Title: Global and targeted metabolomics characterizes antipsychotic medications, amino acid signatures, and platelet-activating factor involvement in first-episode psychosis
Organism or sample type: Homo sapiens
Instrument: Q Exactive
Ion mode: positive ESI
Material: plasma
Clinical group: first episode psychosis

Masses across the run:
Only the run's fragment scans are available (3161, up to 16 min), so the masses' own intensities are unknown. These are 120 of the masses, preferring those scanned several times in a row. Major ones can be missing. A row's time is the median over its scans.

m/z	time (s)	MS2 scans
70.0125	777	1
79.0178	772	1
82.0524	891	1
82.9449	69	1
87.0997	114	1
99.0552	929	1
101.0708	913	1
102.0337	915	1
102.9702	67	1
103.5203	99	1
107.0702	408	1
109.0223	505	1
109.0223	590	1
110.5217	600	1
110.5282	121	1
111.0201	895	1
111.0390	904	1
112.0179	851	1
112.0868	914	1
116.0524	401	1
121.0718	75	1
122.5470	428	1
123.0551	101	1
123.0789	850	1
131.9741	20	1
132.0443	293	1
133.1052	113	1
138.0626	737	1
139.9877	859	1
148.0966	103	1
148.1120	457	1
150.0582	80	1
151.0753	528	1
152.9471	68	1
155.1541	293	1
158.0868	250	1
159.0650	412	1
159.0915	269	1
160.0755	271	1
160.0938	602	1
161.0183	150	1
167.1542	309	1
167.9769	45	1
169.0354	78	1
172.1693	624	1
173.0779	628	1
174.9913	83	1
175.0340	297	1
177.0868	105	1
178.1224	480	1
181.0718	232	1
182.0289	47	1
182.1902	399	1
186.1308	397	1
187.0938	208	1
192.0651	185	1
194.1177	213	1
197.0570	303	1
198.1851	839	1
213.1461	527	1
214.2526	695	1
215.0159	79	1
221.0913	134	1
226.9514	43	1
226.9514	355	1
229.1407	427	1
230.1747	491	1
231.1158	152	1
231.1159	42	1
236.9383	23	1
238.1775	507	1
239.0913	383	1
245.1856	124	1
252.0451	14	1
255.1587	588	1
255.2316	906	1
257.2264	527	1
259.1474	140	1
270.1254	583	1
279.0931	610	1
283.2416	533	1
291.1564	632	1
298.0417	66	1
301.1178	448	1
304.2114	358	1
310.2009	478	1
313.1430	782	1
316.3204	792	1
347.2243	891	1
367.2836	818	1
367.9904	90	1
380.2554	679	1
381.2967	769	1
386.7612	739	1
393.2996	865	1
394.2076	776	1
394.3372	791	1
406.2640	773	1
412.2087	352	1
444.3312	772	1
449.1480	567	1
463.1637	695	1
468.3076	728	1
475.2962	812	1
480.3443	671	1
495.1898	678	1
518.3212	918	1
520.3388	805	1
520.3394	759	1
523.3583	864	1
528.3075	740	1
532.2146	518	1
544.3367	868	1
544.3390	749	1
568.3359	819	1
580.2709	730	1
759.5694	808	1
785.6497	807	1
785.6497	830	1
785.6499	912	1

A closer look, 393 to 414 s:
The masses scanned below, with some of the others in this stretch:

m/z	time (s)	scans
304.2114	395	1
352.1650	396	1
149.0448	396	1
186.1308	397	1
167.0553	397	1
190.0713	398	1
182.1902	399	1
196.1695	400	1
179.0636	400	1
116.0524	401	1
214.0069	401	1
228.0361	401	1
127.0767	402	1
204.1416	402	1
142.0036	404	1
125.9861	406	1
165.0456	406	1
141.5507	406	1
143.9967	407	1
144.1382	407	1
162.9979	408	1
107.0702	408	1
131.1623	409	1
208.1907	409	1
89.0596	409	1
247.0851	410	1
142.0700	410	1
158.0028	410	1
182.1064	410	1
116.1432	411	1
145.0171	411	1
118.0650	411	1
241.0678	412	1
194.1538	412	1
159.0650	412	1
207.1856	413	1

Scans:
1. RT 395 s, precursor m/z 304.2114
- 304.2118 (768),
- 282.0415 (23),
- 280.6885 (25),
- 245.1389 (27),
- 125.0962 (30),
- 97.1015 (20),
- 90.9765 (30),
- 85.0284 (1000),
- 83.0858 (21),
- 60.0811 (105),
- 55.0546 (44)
Level 3: CAR 8:0;O | C15H29NO5 | [M+H]+.
Peak formulas, by exact mass:
m/z 304.2118 C15H30NO5+ precursor
m/z 85.0284 C4H5O2+
m/z 60.0811 C3H10N+
m/z 55.0546 C4H7+

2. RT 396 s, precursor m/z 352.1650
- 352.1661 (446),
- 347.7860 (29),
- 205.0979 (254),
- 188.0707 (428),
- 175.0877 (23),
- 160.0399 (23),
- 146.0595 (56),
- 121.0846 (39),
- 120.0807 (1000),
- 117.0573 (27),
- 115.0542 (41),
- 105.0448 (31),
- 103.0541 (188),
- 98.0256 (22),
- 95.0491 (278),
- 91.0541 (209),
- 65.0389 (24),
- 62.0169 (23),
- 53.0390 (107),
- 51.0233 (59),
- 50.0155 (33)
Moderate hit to H-phe-trp-oh, NC(Cc1ccccc1)C(=O)NC(Cc1c[nH]c2ccccc12)C(=O)O; C20H21N3O3 as [M+H]+. The formula is firmer than the structure. (Organic acids and derivatives / Carboxylic acids and derivatives).
Peak formulas, by exact mass:
m/z 352.1661 C20H22N3O3+ precursor
m/z 205.0979 C11H13N2O2+
m/z 188.0707 C11H10NO2+
m/z 146.0595 C9H8NO+
m/z 120.0807 C8H10N+
m/z 103.0541 C8H7+

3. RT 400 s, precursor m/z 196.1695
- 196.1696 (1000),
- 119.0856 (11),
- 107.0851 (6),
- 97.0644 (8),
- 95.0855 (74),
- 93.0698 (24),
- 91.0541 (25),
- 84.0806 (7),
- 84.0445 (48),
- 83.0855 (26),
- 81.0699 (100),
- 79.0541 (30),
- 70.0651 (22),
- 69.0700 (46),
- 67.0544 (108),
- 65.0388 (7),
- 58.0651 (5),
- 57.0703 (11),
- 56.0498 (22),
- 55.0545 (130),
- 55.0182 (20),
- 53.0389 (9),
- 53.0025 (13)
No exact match. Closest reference: Azacyclotridecan-2-one, O=C1CCCCCCCCCCCN1 ([M+H]+ 198.1852), shifted by -2.0157 (-H2). That gives C12H21NO ([M+H]+). Most simply two fewer hydrogens (one more ring or double bond), position undetermined. The link is tentative.
Peak formulas, by exact mass:
m/z 196.1696 C12H22NO+ precursor
m/z 119.0856 C9H11+
m/z 107.0851 C8H11+ (C4H11NO lost)
m/z 97.0644 C6H9O+ (C6H13N lost)
m/z 95.0855 C7H11+
m/z 93.0698 C7H9+
m/z 91.0541 C7H7+
m/z 84.0806 C5H10N+
m/z 84.0445 C4H6NO+
m/z 83.0855 C6H11+
m/z 81.0699 C6H9+
m/z 79.0541 C6H7+
m/z 70.0651 C4H8N+
m/z 69.0700 C5H9+
m/z 67.0544 C5H7+
m/z 65.0388 C5H5+
m/z 58.0651 C3H8N+
m/z 57.0703 C4H9+
m/z 56.0498 C3H6N+
m/z 55.0545 C4H7+
m/z 55.0182 C3H3O+
m/z 53.0389 C4H5+
m/z 53.0025 C3HO+

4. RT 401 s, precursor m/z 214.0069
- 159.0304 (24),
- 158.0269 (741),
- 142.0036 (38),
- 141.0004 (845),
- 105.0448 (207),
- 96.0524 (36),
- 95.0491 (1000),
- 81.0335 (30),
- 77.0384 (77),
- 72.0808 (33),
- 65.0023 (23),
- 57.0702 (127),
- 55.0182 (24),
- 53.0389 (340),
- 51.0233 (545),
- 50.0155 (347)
No confident match or formula.

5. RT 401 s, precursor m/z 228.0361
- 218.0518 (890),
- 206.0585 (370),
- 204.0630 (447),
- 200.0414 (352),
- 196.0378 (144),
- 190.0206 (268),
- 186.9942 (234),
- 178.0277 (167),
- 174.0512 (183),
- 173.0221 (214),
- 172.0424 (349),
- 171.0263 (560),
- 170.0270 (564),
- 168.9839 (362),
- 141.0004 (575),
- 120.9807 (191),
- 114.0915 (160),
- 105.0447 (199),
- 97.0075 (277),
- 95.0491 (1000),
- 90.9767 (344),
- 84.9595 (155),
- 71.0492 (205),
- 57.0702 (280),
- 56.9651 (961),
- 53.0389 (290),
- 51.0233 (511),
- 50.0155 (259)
Losses from the precursor: CO to 200.0414. By mass alone: 105.0447 C6H5N2+.

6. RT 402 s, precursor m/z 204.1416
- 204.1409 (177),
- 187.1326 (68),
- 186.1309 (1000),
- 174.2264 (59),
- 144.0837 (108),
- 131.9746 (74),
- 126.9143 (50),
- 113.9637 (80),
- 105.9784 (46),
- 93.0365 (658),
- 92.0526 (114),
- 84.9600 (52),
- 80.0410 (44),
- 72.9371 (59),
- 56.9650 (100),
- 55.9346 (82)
Tentative composition C10H22NOS+. (p = 0.75).
Peak formulas, by exact mass:
m/z 204.1409 C10H22NOS+ precursor
m/z 186.1309 C10H20NS+ (H2O lost)
m/z 144.0837 C7H14NS+ (C3H8O lost)
m/z 93.0365 C3H9OS+
m/z 92.0526 C3H10NS+

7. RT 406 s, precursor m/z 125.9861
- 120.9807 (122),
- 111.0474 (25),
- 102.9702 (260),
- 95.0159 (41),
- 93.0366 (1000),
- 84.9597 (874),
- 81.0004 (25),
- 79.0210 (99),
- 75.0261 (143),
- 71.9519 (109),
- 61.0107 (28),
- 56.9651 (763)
Likely inorganic or metal-containing ion. (p = 0.80)

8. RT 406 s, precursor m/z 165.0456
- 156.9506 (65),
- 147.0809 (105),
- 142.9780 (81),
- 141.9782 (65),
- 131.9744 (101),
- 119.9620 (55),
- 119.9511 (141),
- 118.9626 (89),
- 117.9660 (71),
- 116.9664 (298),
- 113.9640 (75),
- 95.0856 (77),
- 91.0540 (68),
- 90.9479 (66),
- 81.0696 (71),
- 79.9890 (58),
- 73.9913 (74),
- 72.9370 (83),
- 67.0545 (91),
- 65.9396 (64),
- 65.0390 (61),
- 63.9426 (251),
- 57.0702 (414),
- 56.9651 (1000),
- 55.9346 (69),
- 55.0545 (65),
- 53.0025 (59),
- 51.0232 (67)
By mass alone: 91.0540 C7H7+, 65.0390 C5H5+, 51.0232 C4H3+.

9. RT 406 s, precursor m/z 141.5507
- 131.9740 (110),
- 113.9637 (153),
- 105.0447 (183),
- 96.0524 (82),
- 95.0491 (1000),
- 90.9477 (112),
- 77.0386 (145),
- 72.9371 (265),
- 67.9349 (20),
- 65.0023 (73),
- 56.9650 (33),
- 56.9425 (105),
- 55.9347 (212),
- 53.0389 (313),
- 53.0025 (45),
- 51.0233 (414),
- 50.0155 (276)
Unassigned.

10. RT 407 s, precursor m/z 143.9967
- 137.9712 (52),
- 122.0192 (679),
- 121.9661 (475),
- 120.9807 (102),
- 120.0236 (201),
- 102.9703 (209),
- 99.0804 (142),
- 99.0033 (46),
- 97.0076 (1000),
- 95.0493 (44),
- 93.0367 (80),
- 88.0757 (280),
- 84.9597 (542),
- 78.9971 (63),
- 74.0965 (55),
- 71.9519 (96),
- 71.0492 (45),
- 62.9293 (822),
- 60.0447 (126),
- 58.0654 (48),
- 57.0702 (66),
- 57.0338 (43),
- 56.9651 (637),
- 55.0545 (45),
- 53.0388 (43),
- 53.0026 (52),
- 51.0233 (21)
Likely inorganic or metal-containing ion. This scan alone may not settle the call. (p = 0.78)

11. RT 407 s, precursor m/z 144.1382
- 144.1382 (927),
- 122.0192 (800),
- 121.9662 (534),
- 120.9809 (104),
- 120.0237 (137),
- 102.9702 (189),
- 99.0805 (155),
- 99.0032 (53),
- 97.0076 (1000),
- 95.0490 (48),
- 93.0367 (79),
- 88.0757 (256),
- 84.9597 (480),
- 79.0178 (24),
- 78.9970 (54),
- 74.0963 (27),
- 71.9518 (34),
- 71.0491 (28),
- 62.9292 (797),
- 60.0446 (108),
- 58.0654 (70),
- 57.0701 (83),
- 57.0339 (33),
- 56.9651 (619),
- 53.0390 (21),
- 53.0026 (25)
C8H18NO+; most likely C8H17NO as [M+H]+. No structure assigned. Some main peaks are unassigned, so the spectrum may be mixed.

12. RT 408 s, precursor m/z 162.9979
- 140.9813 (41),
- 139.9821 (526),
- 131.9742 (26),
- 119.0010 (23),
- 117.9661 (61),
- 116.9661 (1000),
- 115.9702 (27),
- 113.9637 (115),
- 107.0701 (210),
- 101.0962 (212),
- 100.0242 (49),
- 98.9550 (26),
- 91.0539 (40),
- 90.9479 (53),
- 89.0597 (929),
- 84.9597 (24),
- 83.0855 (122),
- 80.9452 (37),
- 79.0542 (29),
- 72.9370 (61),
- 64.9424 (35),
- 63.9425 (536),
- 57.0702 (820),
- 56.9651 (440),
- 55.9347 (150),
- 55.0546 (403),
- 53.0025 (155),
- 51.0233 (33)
Likely inorganic or metal-containing ion. This scan alone may not settle the call. (p = 0.78)

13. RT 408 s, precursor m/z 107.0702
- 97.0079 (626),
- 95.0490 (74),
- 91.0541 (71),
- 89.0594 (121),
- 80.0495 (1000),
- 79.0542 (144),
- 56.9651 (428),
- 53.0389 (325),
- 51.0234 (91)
C4H11O3+; most likely C4H10O3 as [M+H]+. No structure assigned. Some main peaks are unassigned, so the spectrum may be mixed.

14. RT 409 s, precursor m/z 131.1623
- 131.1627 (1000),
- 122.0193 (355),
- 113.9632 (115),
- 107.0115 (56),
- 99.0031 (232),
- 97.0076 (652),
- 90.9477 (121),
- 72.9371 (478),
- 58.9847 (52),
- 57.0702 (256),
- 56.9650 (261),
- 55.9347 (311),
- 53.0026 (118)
Tentative composition C8H20N+. What was isolated is the M+1 isotope of that ion.

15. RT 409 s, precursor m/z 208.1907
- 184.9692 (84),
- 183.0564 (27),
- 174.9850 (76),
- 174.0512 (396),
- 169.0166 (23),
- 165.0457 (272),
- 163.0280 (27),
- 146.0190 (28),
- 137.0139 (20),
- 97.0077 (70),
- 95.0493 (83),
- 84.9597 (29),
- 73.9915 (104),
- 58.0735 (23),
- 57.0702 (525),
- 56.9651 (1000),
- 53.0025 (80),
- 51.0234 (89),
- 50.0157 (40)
Tentative composition C10H26NO3+. This spectrum alone may not be enough to confirm it. Some main peaks are unassigned, so the spectrum may be mixed.

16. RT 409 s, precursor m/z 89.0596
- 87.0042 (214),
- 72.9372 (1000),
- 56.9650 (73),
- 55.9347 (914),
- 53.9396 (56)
C4H9O2+; most likely C4H8O2 as [M+H]+. No structure assigned. Some main peaks are unassigned, so the spectrum may be mixed.

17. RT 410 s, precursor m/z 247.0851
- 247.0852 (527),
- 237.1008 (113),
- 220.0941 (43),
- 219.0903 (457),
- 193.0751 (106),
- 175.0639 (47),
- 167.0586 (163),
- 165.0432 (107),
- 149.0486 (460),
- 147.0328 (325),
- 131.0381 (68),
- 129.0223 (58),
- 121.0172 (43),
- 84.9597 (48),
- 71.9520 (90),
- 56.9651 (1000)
Probably not a sample metabolite as such: calcium adduct ion, CaC9H19O5+. (p = 0.93)

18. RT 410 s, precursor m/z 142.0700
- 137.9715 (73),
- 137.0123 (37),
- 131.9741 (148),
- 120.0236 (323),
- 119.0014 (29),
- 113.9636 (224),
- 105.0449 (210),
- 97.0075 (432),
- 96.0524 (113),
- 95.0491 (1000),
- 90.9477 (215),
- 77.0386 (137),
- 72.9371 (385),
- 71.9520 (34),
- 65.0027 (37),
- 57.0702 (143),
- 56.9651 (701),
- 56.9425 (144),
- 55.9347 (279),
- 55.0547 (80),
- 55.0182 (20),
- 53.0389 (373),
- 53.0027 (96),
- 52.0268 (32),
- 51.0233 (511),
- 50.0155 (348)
By mass alone: 57.0702 C4H9+, 55.0547 C4H7+, 53.0389 C4H5+, 51.0233 C4H3+.

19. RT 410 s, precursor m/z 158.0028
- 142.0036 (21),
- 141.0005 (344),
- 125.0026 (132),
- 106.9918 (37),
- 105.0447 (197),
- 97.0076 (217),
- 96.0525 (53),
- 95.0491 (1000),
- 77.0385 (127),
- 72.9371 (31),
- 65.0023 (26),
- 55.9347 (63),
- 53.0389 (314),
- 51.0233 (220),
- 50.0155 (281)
Unknown.

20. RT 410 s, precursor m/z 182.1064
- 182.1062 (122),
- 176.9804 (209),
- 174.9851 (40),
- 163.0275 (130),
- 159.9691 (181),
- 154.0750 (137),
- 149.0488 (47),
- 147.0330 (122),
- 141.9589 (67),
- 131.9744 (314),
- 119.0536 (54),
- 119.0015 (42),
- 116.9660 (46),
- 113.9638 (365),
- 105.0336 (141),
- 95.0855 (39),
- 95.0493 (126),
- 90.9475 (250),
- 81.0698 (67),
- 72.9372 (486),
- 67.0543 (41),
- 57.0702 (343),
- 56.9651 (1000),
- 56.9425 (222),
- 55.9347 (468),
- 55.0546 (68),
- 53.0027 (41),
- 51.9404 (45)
Losses from the precursor: C2H4 to 154.0750. By mass alone: 57.0702 C4H9+.

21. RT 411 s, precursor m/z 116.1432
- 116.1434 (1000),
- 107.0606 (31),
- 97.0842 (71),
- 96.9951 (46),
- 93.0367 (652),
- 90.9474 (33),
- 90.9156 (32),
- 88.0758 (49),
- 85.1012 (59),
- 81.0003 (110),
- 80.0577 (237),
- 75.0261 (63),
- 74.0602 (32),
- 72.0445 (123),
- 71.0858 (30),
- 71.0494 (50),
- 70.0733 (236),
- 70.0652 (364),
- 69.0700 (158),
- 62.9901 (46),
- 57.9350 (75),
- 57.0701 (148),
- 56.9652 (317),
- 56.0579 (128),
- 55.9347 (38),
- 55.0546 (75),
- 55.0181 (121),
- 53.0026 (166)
Losses from the precursor: C3H9N to 57.0701. By mass alone: 85.1012 C6H13+, 57.0701 C4H9+.

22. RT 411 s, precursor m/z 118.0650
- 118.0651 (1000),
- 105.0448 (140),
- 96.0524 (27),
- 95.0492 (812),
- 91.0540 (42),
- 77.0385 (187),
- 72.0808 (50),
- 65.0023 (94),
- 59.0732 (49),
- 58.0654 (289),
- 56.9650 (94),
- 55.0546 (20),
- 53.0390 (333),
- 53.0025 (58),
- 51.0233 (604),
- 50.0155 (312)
The ion is C8H8N+. (p = 0.99).
Peak formulas, by exact mass:
m/z 118.0651 C8H8N+ precursor
m/z 91.0540 C7H7+ (HCN lost)
m/z 77.0385 C6H5+ (C2H3N lost)
m/z 53.0390 C4H5+ (C4H3N lost)
m/z 51.0233 C4H3+ (C4H5N lost)
m/z 50.0155 C4H2+•

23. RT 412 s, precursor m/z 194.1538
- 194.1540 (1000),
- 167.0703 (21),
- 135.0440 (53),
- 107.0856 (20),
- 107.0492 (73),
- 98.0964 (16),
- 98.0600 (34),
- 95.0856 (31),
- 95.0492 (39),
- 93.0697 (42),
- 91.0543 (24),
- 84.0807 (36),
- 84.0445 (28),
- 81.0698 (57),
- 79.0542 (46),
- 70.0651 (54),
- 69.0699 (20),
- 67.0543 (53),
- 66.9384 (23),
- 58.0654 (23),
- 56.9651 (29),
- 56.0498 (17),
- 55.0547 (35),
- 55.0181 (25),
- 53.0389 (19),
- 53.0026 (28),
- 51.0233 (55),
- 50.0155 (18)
Tentative composition C12H20NO+. (p = 0.75).
Peak formulas, by exact mass:
m/z 194.1540 C12H20NO+ precursor
m/z 107.0856 C8H11+ (C4H9NO lost)
m/z 107.0492 C7H7O+ (C5H13N lost)
m/z 98.0964 C6H12N+ (C6H8O lost)
m/z 98.0600 C5H8NO+ (C7H12 lost)
m/z 95.0856 C7H11+ (C5H9NO lost)
m/z 95.0492 C6H7O+ (C6H13N lost)
m/z 93.0697 C7H9+
m/z 91.0543 C7H7+
m/z 84.0807 C5H10N+
m/z 84.0445 C4H6NO+
m/z 81.0698 C6H9+
m/z 79.0542 C6H7+
m/z 70.0651 C4H8N+
m/z 69.0699 C5H9+
m/z 67.0543 C5H7+
m/z 58.0654 C3H8N+
m/z 56.0498 C3H6N+
m/z 55.0547 C4H7+
m/z 55.0181 C3H3O+
m/z 53.0389 C4H5+
m/z 53.0026 C3HO+
m/z 51.0233 C4H3+
m/z 50.0155 C4H2+•

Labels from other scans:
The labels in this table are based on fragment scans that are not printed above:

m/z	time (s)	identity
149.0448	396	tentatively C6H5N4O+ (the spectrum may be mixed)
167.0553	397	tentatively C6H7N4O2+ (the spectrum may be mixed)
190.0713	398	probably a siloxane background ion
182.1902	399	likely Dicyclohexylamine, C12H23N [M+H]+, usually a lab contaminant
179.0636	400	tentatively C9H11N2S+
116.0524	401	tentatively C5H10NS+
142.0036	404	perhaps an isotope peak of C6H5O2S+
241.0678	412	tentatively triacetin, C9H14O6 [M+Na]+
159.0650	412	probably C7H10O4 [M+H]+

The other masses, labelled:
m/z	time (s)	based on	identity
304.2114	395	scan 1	CAR 8:0;O, C15H29NO5 [M+H]+
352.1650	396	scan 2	tentatively H-phe-trp-oh or an isomer, C20H21N3O3 [M+H]+
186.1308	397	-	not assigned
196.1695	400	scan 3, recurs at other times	probably C12H21NO [M+H]+ (perhaps background, or a peak's tail)
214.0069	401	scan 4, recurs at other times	not assigned (perhaps background, or a peak's tail)
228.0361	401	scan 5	not assigned
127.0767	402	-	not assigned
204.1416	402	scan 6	tentatively C10H22NOS+
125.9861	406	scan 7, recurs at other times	probably an inorganic or metal-containing ion (perhaps background, or a peak's tail)
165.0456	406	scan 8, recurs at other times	not assigned (perhaps background, or a peak's tail)
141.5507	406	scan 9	not assigned
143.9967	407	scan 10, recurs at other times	probably an inorganic or metal-containing ion (perhaps background, or a peak's tail)
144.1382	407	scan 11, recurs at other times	probably C8H17NO [M+H]+ (the spectrum may be mixed) (perhaps background, or a peak's tail)
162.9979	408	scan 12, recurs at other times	probably an inorganic or metal-containing ion (perhaps background, or a peak's tail)
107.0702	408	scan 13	probably C4H10O3 [M+H]+ (the spectrum may be mixed)
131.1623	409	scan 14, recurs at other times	perhaps an isotope peak of C8H20N+ (perhaps background, or a peak's tail)
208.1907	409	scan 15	tentatively C10H26NO3+ (the spectrum may be mixed)
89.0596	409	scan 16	probably C4H8O2 [M+H]+ (the spectrum may be mixed)
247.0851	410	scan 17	probably a calcium adduct ion
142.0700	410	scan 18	not assigned
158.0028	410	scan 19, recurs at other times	not assigned (perhaps background, or a peak's tail)
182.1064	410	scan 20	not assigned
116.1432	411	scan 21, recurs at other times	not assigned (perhaps background, or a peak's tail)
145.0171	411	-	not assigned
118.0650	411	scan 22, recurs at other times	C8H8N+ (perhaps background, or a peak's tail)
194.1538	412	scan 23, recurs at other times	tentatively C12H20NO+ (perhaps background, or a peak's tail)
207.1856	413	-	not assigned